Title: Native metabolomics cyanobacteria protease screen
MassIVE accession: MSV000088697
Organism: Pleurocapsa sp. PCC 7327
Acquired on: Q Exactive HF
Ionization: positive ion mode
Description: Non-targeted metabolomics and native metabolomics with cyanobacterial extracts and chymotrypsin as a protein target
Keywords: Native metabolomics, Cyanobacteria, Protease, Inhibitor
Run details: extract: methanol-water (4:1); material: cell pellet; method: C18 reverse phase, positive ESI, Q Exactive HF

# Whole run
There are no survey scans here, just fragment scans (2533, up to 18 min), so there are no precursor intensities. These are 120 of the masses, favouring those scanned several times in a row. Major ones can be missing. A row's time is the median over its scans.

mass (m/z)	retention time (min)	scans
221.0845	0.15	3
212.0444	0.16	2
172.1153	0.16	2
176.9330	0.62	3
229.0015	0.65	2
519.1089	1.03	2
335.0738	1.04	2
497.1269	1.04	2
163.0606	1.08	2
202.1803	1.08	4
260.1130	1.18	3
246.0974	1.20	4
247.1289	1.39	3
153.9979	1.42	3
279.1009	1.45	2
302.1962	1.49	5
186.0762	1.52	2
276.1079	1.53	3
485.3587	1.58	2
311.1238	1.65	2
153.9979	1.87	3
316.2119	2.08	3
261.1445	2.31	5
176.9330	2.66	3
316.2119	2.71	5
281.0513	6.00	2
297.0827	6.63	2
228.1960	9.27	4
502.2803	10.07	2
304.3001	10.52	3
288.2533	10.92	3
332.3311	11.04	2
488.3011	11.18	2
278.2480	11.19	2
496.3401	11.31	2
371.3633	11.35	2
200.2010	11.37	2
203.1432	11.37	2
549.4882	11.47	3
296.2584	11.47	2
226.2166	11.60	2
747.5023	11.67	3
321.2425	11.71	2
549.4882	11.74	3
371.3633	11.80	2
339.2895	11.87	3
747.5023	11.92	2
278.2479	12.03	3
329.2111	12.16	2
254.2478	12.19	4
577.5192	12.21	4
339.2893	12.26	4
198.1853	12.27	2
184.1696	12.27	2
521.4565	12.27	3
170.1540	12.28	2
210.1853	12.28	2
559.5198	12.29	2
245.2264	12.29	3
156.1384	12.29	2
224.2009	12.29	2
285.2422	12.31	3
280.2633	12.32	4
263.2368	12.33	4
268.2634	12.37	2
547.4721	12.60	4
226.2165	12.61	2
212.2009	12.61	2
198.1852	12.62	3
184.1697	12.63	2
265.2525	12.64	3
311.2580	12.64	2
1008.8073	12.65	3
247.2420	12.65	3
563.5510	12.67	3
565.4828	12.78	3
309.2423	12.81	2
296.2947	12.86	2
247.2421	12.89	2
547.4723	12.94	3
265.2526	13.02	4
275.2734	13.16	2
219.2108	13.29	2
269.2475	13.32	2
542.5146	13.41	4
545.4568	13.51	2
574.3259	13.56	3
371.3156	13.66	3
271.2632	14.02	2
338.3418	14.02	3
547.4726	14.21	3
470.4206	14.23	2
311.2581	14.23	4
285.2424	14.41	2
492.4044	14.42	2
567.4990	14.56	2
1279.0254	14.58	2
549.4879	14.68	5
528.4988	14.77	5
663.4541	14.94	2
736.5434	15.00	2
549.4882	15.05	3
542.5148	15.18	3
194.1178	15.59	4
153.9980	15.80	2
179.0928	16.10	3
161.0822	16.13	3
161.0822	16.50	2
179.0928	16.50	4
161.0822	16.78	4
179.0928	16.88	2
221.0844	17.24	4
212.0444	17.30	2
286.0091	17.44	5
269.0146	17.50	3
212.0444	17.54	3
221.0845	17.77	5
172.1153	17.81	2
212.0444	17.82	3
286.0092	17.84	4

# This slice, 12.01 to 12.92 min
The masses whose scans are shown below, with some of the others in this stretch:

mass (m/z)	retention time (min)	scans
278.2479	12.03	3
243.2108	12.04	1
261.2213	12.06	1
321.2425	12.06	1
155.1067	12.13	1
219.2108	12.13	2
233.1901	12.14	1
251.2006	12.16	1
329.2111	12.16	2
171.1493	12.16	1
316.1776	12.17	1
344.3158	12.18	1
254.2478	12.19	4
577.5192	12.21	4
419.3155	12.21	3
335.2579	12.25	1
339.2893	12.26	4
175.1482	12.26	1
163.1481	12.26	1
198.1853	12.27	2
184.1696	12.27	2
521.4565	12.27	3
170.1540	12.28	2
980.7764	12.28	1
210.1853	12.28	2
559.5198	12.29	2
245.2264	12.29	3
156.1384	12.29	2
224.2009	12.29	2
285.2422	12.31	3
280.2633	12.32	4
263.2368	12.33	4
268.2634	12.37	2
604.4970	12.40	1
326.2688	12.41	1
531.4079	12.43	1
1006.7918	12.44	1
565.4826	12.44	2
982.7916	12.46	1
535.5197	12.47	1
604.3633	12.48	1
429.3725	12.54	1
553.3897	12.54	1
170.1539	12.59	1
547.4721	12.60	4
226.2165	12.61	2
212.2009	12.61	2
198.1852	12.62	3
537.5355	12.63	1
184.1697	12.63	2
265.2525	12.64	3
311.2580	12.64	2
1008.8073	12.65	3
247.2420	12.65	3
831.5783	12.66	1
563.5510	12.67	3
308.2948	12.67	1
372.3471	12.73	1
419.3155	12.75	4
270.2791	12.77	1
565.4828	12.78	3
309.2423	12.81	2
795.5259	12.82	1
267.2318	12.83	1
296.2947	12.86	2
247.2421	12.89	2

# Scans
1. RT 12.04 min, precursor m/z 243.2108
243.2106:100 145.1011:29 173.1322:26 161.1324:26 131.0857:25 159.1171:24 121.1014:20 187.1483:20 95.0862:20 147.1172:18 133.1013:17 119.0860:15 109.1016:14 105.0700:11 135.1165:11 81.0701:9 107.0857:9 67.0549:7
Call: Ion formula C18H27+; adduct and structure open. Confidence 1.00.
Fragment ions: m/z 243.2106 C18H27+ (precursor); m/z 187.1483 C14H19+ (loss of C4H8); m/z 173.1322 C13H17+ (loss of C5H10); m/z 161.1324 C12H17+ (loss of C6H10); m/z 159.1171 C12H15+ (loss of C6H12); m/z 147.1172 C11H15+ (loss of C7H12); m/z 145.1011 C11H13+ (loss of C7H14); m/z 135.1165 C10H15+ (loss of C8H12); m/z 133.1013 C10H13+ (loss of C8H14); m/z 131.0857 C10H11+ (loss of C8H16); m/z 121.1014 C9H13+ (loss of C9H14); m/z 119.0860 C9H11+ (loss of C9H16); m/z 109.1016 C8H13+ (loss of C10H14); m/z 107.0857 C8H11+ (loss of C10H16); m/z 105.0700 C8H9+ (loss of C10H18); m/z 95.0862 C7H11+ (loss of C11H16); m/z 81.0701 C6H9+ (loss of C12H18); m/z 67.0549 C5H7+ (loss of C13H20)

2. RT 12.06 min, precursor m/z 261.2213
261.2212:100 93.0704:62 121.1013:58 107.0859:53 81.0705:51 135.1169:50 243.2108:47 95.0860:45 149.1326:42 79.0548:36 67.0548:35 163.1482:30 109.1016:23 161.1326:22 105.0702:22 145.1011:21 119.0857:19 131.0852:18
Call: Ion formula C18H29O+; adduct and structure open. Confidence 1.00.
Fragment ions: m/z 261.2212 C18H29O+ (precursor); m/z 243.2108 C18H27+ (loss of H2O); m/z 163.1482 C12H19+ (loss of C6H10O); m/z 161.1326 C12H17+ (loss of C6H12O); m/z 149.1326 C11H17+ (loss of C7H12O); m/z 145.1011 C11H13+ (loss of C7H16O); m/z 135.1169 C10H15+ (loss of C8H14O); m/z 131.0852 C10H11+ (loss of C8H18O); m/z 121.1013 C9H13+ (loss of C9H16O); m/z 119.0857 C9H11+ (loss of C9H18O); m/z 109.1016 C8H13+ (loss of C10H16O); m/z 107.0859 C8H11+ (loss of C10H18O); m/z 105.0702 C8H9+ (loss of C10H20O); m/z 95.0860 C7H11+ (loss of C11H18O); m/z 93.0704 C7H9+ (loss of C11H20O); m/z 81.0705 C6H9+ (loss of C12H20O); m/z 79.0548 C6H7+ (loss of C12H22O); m/z 67.0548 C5H7+ (loss of C13H22O)

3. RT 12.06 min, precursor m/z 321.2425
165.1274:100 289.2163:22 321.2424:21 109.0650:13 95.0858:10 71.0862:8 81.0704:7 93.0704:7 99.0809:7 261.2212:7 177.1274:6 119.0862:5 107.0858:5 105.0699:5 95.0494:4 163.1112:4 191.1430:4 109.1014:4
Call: Ion formula C20H33O3+; adduct and structure open. Confidence 0.92.
Chance of each structure: methyl (E)-9-(3-methyl-5-pentylfuran-2-yl)non-8-enoate, CCCCCc1cc(C)c(C=CCCCCCCC(=O)OC)o1 as [M+H]+ (0.27); methyl 9-hydroxy-9-(3-methyl-5-pentylfuran-2-yl)nonanoate, CCCCCc1cc(C)c(C(O)CCCCCCCC(=O)OC)o1 as [M+H-H2O]+ (0.06); none of these (0.67)
Fragment ions: m/z 321.2424 C20H33O3+ (precursor); m/z 289.2163 C19H29O2+ (loss of CH4O); m/z 261.2212 C18H29O+ (loss of C2H4O2); m/z 191.1430 C13H19O+ (loss of C7H14O2); m/z 177.1274 C12H17O+ (loss of C8H16O2); m/z 165.1274 C11H17O+ (loss of C9H16O2); m/z 119.0862 C9H11+; m/z 109.1014 C8H13+; m/z 109.0650 C7H9O+; m/z 107.0858 C8H11+; m/z 105.0699 C8H9+; m/z 99.0809 C6H11O+; m/z 95.0858 C7H11+; m/z 95.0494 C6H7O+; m/z 93.0704 C7H9+; m/z 81.0704 C6H9+; m/z 71.0862 C5H11+

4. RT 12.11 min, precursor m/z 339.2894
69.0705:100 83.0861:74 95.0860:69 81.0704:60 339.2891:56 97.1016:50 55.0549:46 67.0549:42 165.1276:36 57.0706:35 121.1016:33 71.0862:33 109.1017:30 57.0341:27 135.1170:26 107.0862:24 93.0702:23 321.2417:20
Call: Ion formula C21H39O3+; adduct and structure open. Confidence 1.00. Likely class: Glycerolipids.
Fragment ions: m/z 339.2891 C21H39O3+ (precursor); m/z 165.1276 C11H17O+ (loss of C10H22O2); m/z 135.1170 C10H15+; m/z 121.1016 C9H13+; m/z 109.1017 C8H13+; m/z 107.0862 C8H11+; m/z 97.1016 C7H13+; m/z 95.0860 C7H11+; m/z 93.0702 C7H9+; m/z 83.0861 C6H11+; m/z 81.0704 C6H9+; m/z 71.0862 C5H11+; m/z 69.0705 C5H9+; m/z 67.0549 C5H7+; m/z 57.0706 C4H9+; m/z 57.0341 C3H5O+; m/z 55.0549 C4H7+

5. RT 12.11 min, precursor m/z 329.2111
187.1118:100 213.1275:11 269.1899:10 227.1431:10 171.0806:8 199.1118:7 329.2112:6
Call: Ion C21H29O3+, likely [M+H]+ of C21H28O3; structure open. Confidence 0.99. Likely class: Prenol lipids.
Chance of each structure for C21H28O3 [M+H]+: methyl 7-oxodehydroabietate, COC(=O)C1(C)CCCC2(C)c3ccc(C(C)C)cc3C(=O)CC12 (0.49); COC(=O)C1(C)CCCC2(C)c3cc(O)c(C(C)C)cc3C=CC12 (0.14); C=C(C)c1cc(O)cc2c1CCC1C(C)(C(=O)OC)CCCC21C (0.06); none of these (0.31)
Fragment ions: m/z 329.2112 C21H29O3+ (precursor); m/z 227.1431 C16H19O+ (loss of C5H10O2); m/z 213.1275 C15H17O+ (loss of C6H12O2); m/z 199.1118 C14H15O+ (loss of C7H14O2); m/z 187.1118 C13H15O+ (loss of C8H14O2); m/z 171.0806 C12H11O+ (loss of C9H18O2)

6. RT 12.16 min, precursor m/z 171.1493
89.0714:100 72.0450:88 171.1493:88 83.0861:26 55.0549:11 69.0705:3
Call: Ion C9H19N2O+, likely [M+H]+ of C9H18N2O; structure open. Confidence 0.90.
Chance of each structure for C9H18N2O [M+H]+: 3-Cyclohexyl-1,1-dimethylurea, CN(C)C(=O)NC1CCCCC1 (0.28); none of these (0.72)
Fragment ions: m/z 171.1493 C9H19N2O+ (precursor); m/z 89.0714 C3H9N2O+ (loss of C6H10); m/z 83.0861 C6H11+ (loss of C3H8N2O); m/z 72.0450 C3H6NO+ (loss of C6H13N); m/z 55.0549 C4H7+ (loss of C5H12N2O)

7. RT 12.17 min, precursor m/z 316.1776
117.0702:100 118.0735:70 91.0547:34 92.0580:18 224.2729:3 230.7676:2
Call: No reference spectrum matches. No confident formula. Low-mass fragments fit 117.0702 C9H9+, 91.0547 C7H7+.

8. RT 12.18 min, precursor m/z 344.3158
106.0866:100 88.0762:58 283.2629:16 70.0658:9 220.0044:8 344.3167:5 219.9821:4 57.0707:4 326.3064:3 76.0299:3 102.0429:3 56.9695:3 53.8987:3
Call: [M+H]+ of C20H41NO3; probably N,N-bis(2-hydroxyethyl)hexadecanamide, CCCCCCCCCCCCCCCC(=O)N(CCO)CCO or a near isomer. Confidence 0.77. Likely class: Fatty Acyls.
Fragment ions: m/z 344.3167 C20H42NO3+ (precursor); m/z 106.0866 C4H12NO2+; m/z 88.0762 C4H10NO+; m/z 70.0658 C4H8N+

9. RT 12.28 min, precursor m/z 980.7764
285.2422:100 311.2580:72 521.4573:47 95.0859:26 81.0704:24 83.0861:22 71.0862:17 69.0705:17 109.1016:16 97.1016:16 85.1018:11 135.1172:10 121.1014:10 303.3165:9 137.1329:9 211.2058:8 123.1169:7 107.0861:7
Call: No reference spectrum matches. No confident formula. Low-mass fragments fit 137.1329 C10H17+, 135.1172 C10H15+, 123.1169 C9H15+, 121.1014 C9H13+, 109.1016 C8H13+, 107.0861 C8H11+, 97.1016 C7H13+, 95.0859 C7H11+, 85.1018 C6H13+, 83.0861 C6H11+, 81.0704 C6H9+, 71.0862 C5H11+, 69.0705 C5H9+.

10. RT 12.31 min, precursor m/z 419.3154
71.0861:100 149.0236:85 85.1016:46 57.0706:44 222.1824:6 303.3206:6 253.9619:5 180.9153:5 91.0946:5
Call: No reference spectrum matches. Tentative formulas, best first: C26H43O4+, score 0.81. The first would be C26H42O4 as [M+H]+. If C26H43O4+: fragments: 149.0236 C8H5O3+, 85.1016 C6H13+, 71.0861 C5H11+, 57.0706 C4H9+.

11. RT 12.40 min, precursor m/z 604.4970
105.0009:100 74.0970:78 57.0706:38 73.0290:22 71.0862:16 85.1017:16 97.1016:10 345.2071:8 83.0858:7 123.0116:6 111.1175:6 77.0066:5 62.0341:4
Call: Tentative composition C34H70NO5S+. Confidence 0.64.
Fragment ions: m/z 123.0116 C3H7O3S+; m/z 111.1175 C8H15+; m/z 105.0009 C3H5O2S+; m/z 97.1016 C7H13+; m/z 85.1017 C6H13+; m/z 83.0858 C6H11+; m/z 77.0066 C2H5OS+; m/z 73.0290 C3H5O2+; m/z 71.0862 C5H11+; m/z 57.0706 C4H9+

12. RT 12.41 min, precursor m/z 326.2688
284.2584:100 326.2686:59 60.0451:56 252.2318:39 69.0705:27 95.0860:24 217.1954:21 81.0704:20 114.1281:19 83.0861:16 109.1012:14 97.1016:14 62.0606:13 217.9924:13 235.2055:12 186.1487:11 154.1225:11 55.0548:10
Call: Ion formula C19H36NO3+; adduct and structure open. Confidence 0.98.
Fragment ions: m/z 326.2686 C19H36NO3+ (precursor); m/z 235.2055 C16H27O+ (loss of C3H9NO2); m/z 217.1954 C16H25+; m/z 186.1487 C10H20NO2+ (loss of C9H16O); m/z 154.1225 C9H16NO+ (loss of C10H20O2); m/z 114.1281 C7H16N+; m/z 109.1012 C8H13+; m/z 97.1016 C7H13+; m/z 95.0860 C7H11+; m/z 83.0861 C6H11+; m/z 81.0704 C6H9+; m/z 69.0705 C5H9+; m/z 62.0606 C2H8NO+; m/z 60.0451 C2H6NO+; m/z 55.0548 C4H7+

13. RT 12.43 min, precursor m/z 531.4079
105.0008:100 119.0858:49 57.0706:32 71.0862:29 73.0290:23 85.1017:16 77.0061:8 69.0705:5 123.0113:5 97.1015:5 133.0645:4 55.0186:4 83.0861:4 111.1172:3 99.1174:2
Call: [M+H]+ of C30H58O5S; probably CCCCCCCCCCCCOC(=O)CCSCCC(=O)OCCCCCCC(O)CCCCC or a near isomer. Confidence 0.85. Likely class: Carboxylic acids and derivatives.
Fragment ions: m/z 133.0645 C9H9O+; m/z 123.0113 C3H7O3S+; m/z 119.0858 C9H11+; m/z 105.0008 C3H5O2S+; m/z 97.1015 C7H13+; m/z 85.1017 C6H13+; m/z 77.0061 C2H5OS+; m/z 73.0290 C3H5O2+; m/z 71.0862 C5H11+; m/z 69.0705 C5H9+; m/z 57.0706 C4H9+; m/z 55.0186 C3H3O+

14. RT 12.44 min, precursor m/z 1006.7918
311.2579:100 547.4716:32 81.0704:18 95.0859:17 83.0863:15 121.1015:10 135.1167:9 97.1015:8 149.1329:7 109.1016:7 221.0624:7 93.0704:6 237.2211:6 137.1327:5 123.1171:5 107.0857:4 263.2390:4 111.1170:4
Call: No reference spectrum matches. No confident formula. Low-mass fragments fit 149.1329 C11H17+, 121.1015 C9H13+, 109.1016 C8H13+, 97.1015 C7H13+, 95.0859 C7H11+, 93.0704 C7H9+, 81.0704 C6H9+.

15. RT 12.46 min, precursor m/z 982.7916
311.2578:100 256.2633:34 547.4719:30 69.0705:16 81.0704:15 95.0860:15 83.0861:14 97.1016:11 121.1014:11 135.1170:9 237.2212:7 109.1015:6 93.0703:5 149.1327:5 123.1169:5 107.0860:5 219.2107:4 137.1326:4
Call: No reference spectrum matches. No confident formula. Low-mass fragments fit 135.1170 C10H15+, 121.1014 C9H13+, 109.1015 C8H13+, 97.1016 C7H13+, 95.0860 C7H11+, 93.0703 C7H9+, 83.0861 C6H11+, 81.0704 C6H9+, 69.0705 C5H9+.

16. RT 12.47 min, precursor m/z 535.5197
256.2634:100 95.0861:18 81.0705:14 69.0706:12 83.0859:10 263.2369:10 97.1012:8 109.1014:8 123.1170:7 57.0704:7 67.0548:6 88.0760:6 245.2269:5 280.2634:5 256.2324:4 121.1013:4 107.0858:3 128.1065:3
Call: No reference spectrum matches. No confident formula. Low-mass fragments fit 123.1170 C9H15+, 109.1014 C8H13+, 97.1012 C7H13+, 95.0861 C7H11+, 88.0760 C4H10NO+, 83.0859 C6H11+, 81.0705 C6H9+, 69.0706 C5H9+, 67.0548 C5H7+, 57.0704 C4H9+.

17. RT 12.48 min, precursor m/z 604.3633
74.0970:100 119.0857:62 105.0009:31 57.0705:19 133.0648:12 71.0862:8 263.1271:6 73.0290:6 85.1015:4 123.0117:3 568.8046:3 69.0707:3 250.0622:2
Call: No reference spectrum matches. No confident formula. Low-mass fragments fit 133.0648 C9H9O+, 119.0857 C9H11+, 74.0970 C4H12N+, 73.0290 C3H5O2+, 71.0862 C5H11+, 57.0705 C4H9+.

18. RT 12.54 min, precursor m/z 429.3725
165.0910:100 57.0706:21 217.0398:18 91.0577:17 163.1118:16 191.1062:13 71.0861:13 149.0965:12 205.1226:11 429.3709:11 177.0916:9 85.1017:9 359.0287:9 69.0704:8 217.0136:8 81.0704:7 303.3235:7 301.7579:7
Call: Tentative composition C29H49O2+. Confidence 0.58.
Chance of each structure: Cc1c(C)c2c(c(C)c1O)C=CC(C)(CCCC(C)CCCC(C)CCCC(C)C)O2 as [M+H]+ (0.14); Cc1c(C)c2c(c(C)c1O)CCC(C)(CCCC(C)CCCC(C)CCCC(C)(C)O)O2 as [M+H-H2O]+ (0.09); none of these (0.77)
Fragment ions: m/z 429.3709 C29H49O2+ (precursor); m/z 205.1226 C13H17O2+; m/z 177.0916 C11H13O2+; m/z 165.0910 C10H13O2+; m/z 163.1118 C11H15O+; m/z 149.0965 C10H13O+; m/z 85.1017 C6H13+; m/z 81.0704 C6H9+; m/z 71.0861 C5H11+; m/z 69.0704 C5H9+; m/z 57.0706 C4H9+

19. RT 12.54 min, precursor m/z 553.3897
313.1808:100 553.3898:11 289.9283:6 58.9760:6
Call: Ion formula C30H58NaO5S+; adduct and structure open. Another ion of the same compound would help confirm this.

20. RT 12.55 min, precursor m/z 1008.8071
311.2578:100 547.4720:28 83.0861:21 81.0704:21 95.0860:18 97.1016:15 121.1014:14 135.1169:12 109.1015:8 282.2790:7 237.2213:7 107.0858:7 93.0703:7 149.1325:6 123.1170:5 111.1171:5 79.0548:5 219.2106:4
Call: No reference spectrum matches. No confident formula. Low-mass fragments fit 149.1325 C11H17+, 135.1169 C10H15+, 123.1170 C9H15+, 121.1014 C9H13+, 111.1171 C8H15+, 109.1015 C8H13+, 107.0858 C8H11+, 97.1016 C7H13+, 95.0860 C7H11+, 93.0703 C7H9+, 83.0861 C6H11+, 81.0704 C6H9+.

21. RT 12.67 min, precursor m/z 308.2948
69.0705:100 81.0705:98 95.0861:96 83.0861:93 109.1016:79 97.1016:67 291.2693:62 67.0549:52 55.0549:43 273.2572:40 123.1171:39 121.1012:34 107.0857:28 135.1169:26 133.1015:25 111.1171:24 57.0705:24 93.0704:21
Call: A weak lead: FA 20:2 amide, C20H37NO, [M+H]+. Confidence 0.59.
Fragment ions: m/z 291.2693 C20H35O+ (loss of NH3); m/z 135.1169 C10H15+ (loss of C10H23NO); m/z 133.1015 C10H13+; m/z 123.1171 C9H15+ (loss of C11H23NO); m/z 121.1012 C9H13+ (loss of C11H25NO); m/z 111.1171 C8H15+ (loss of C12H23NO); m/z 109.1016 C8H13+ (loss of C12H25NO); m/z 107.0857 C8H11+; m/z 97.1016 C7H13+; m/z 95.0861 C7H11+; m/z 93.0704 C7H9+; m/z 83.0861 C6H11+; m/z 81.0705 C6H9+; m/z 69.0705 C5H9+; m/z 67.0549 C5H7+; m/z 57.0705 C4H9+; m/z 55.0549 C4H7+

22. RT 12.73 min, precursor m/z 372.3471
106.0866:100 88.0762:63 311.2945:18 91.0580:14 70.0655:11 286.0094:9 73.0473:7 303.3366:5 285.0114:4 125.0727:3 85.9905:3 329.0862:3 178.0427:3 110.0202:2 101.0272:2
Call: [M+H]+ of C22H45NO3; probably N,N-bis(2-hydroxyethyl)octadecanamide, CCCCCCCCCCCCCCCCCC(=O)N(CCO)CCO or a near isomer. Confidence 0.75. Likely class: Fatty Acyls.
Fragment ions: m/z 106.0866 C4H12NO2+; m/z 88.0762 C4H10NO+; m/z 70.0655 C4H8N+

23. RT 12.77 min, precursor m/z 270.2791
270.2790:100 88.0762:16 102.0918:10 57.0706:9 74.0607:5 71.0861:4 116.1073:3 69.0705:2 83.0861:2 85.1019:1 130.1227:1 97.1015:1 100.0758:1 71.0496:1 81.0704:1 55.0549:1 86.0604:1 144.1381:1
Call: [M+H]+ of C17H35NO; a weak lead is Heptadecanamide, CCCCCCCCCCCCCCCCC(N)=O or something close to it. Confidence 0.59. Likely class: Fatty Acyls.
Fragment ions: m/z 270.2790 C17H36NO+ (precursor); m/z 144.1381 C8H18NO+ (loss of C9H18); m/z 130.1227 C7H16NO+ (loss of C10H20); m/z 116.1073 C6H14NO+ (loss of C11H22); m/z 102.0918 C5H12NO+ (loss of C12H24); m/z 100.0758 C5H10NO+ (loss of C12H26); m/z 97.1015 C7H13+ (loss of C10H23NO); m/z 88.0762 C4H10NO+ (loss of C13H26); m/z 86.0604 C4H8NO+ (loss of C13H28); m/z 85.1019 C6H13+ (loss of C11H23NO); m/z 83.0861 C6H11+ (loss of C11H25NO); m/z 81.0704 C6H9+; m/z 74.0607 C3H8NO+ (loss of C14H28); m/z 71.0861 C5H11+ (loss of C12H25NO); m/z 71.0496 C4H7O+ (loss of C13H29N); m/z 69.0705 C5H9+; m/z 57.0706 C4H9+; m/z 55.0549 C4H7+

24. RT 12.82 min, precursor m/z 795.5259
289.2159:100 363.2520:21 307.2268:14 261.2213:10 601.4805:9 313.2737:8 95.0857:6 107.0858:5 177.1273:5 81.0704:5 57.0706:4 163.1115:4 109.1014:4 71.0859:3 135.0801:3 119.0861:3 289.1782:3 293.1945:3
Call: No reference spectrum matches. No confident formula. Low-mass fragments fit 107.0858 C8H11+, 95.0857 C7H11+.

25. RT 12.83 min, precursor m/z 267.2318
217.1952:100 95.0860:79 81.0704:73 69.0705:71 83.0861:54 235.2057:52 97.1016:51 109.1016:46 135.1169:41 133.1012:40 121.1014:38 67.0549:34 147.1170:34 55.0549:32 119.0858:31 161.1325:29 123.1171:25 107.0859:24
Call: Ion formula C17H31O2+; adduct and structure open. Confidence 1.00.
Fragment ions: m/z 235.2057 C16H27O+ (loss of CH4O); m/z 217.1952 C16H25+; m/z 135.1169 C10H15+ (loss of C7H16O2); m/z 133.1012 C10H13+; m/z 123.1171 C9H15+ (loss of C8H16O2); m/z 121.1014 C9H13+ (loss of C8H18O2); m/z 119.0858 C9H11+; m/z 109.1016 C8H13+ (loss of C9H18O2); m/z 107.0859 C8H11+ (loss of C9H20O2); m/z 97.1016 C7H13+ (loss of C10H18O2); m/z 95.0860 C7H11+ (loss of C10H20O2); m/z 83.0861 C6H11+ (loss of C11H20O2); m/z 81.0704 C6H9+ (loss of C11H22O2); m/z 69.0705 C5H9+ (loss of C12H22O2); m/z 67.0549 C5H7+; m/z 55.0549 C4H7+

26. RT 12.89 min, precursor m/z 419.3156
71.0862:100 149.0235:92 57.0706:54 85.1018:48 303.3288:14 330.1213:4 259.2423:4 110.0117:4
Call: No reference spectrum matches. Tentative formulas, best first: C26H43O4+, score 0.85. The first would be C26H42O4 as [M+H]+. If C26H43O4+: fragments: 259.2423 C19H31+, 149.0235 C8H5O3+, 85.1018 C6H13+, 71.0862 C5H11+, 57.0706 C4H9+.

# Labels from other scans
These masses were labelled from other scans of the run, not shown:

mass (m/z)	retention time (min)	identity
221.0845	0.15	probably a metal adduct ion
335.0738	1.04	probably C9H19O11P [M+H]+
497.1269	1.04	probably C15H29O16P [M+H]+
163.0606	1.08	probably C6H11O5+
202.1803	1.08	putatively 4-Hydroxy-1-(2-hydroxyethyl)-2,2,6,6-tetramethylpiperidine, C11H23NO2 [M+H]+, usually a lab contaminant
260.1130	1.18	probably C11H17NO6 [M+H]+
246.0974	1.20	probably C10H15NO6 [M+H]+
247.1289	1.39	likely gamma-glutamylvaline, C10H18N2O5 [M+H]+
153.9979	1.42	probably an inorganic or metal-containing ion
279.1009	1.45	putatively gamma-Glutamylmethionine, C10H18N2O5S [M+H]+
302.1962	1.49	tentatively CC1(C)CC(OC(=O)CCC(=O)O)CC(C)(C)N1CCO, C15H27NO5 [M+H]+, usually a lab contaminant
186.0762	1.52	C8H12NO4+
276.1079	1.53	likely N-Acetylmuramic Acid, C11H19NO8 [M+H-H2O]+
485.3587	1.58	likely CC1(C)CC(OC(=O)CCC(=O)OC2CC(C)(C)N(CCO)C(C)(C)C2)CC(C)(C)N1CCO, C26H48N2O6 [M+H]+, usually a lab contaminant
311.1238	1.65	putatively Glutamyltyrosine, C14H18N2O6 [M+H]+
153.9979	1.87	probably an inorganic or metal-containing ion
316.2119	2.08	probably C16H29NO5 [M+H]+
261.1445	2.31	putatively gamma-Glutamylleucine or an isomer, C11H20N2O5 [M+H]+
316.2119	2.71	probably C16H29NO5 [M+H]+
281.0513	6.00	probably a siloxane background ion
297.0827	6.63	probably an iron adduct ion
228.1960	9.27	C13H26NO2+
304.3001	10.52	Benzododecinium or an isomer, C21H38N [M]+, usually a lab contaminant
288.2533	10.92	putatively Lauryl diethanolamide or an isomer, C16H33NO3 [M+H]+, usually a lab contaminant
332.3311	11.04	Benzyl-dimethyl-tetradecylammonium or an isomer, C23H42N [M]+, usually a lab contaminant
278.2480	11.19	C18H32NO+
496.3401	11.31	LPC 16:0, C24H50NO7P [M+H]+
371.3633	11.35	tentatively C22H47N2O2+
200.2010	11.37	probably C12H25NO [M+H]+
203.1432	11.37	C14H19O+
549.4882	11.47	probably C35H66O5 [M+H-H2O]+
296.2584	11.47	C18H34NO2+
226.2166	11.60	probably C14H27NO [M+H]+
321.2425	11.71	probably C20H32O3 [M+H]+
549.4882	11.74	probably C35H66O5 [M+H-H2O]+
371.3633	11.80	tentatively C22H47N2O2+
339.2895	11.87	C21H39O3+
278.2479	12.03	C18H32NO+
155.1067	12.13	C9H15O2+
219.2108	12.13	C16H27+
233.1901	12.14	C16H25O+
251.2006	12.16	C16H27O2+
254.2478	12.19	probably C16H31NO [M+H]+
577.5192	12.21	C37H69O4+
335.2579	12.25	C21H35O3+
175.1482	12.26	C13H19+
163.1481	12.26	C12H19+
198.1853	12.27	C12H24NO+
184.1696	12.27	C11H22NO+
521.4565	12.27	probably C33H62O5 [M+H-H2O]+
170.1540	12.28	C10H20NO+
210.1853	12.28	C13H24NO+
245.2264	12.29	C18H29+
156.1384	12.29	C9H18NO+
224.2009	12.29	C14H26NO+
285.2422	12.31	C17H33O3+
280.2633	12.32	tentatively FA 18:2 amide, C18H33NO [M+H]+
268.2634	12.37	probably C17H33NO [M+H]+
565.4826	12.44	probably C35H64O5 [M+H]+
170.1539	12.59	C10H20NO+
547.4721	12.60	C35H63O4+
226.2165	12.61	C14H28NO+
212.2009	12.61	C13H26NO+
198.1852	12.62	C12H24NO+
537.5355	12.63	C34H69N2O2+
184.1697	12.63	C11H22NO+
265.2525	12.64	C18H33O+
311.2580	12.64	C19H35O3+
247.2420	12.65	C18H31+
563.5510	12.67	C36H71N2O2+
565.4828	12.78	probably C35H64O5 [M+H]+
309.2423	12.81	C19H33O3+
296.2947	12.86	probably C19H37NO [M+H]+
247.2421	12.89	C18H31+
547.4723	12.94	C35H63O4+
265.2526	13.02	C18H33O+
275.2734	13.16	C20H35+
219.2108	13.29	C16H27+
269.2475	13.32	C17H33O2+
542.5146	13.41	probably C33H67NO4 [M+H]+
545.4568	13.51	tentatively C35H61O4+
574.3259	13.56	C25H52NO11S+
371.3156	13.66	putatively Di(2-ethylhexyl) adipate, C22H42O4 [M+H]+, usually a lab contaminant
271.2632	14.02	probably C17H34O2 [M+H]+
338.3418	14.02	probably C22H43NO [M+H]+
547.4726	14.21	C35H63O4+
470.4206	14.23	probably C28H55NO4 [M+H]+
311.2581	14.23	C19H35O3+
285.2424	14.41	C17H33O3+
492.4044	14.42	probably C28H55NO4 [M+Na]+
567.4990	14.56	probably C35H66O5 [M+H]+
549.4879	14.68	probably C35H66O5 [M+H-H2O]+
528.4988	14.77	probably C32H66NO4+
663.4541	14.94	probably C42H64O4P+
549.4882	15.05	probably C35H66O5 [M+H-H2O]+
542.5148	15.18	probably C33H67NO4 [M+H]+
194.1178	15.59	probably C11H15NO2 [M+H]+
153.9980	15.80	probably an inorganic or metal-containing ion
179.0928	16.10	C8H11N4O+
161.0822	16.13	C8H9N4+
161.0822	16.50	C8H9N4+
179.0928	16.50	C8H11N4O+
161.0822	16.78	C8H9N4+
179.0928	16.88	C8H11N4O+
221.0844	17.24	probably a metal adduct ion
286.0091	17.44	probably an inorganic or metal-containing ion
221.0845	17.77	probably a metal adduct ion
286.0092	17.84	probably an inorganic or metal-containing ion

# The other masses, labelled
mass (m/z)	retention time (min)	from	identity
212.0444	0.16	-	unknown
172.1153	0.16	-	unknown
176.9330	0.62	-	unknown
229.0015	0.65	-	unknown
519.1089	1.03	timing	probably [M+Na]+ of the molecule that gives 497.1269 (C15H29O16P)
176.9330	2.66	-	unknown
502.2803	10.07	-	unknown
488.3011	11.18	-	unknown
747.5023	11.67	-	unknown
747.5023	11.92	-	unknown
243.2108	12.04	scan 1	C18H27+
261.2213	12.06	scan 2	C18H29O+
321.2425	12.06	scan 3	C20H33O3+
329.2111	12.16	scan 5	probably C21H28O3 [M+H]+
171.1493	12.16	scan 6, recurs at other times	probably C9H18N2O [M+H]+ (perhaps background, or a peak's tail)
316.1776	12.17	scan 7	unknown
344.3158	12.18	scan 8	likely N,N-bis(2-hydroxyethyl)hexadecanamide or an isomer, C20H41NO3 [M+H]+, usually a lab contaminant
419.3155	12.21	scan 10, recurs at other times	unknown (perhaps background, or a peak's tail)
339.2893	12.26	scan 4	C21H39O3+
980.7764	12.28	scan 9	unknown
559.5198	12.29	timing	probably [2M+H]+ of the molecule that gives 280.2633 (tentatively FA 18:2 amide)
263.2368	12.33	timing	probably [M+H-NH3]+ of the molecule that gives 280.2633 (tentatively FA 18:2 amide)
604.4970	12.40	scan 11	tentatively C34H70NO5S+
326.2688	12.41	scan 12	C19H36NO3+
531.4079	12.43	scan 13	likely CCCCCCCCCCCCOC(=O)CCSCCC(=O)OCCCCCCC(O)CCCCC or an isomer, C30H58O5S [M+H]+, usually a lab contaminant
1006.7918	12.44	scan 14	unknown
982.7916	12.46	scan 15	unknown
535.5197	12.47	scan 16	unknown
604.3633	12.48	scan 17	unknown
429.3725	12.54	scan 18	tentatively C29H49O2+
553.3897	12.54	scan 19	probably C30H58NaO5S+
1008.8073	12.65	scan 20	unknown
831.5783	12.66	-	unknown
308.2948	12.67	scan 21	tentatively FA 20:2 amide, C20H37NO [M+H]+
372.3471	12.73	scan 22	likely N,N-bis(2-hydroxyethyl)octadecanamide or an isomer, C22H45NO3 [M+H]+, usually a lab contaminant
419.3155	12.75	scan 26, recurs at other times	unknown (perhaps background, or a peak's tail)
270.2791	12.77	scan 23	tentatively Heptadecanamide or an isomer, C17H35NO [M+H]+, usually a lab contaminant
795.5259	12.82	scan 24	unknown
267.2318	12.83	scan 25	C17H31O2+
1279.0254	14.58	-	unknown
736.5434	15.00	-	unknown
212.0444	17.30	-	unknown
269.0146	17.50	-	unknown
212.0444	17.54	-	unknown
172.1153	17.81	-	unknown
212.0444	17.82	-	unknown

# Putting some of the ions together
- At 1.04 min, 2 masses probably come from one molecule, C15H29O16P: 497.1269 [M+H]+ and 519.1089 [M+Na]+.
- At 12.32 min, 3 masses probably come from one molecule, tentatively FA 18:2 amide (C18H33NO): 280.2633 [M+H]+, 559.5198 [2M+H]+ and 263.2368 [M+H-NH3]+.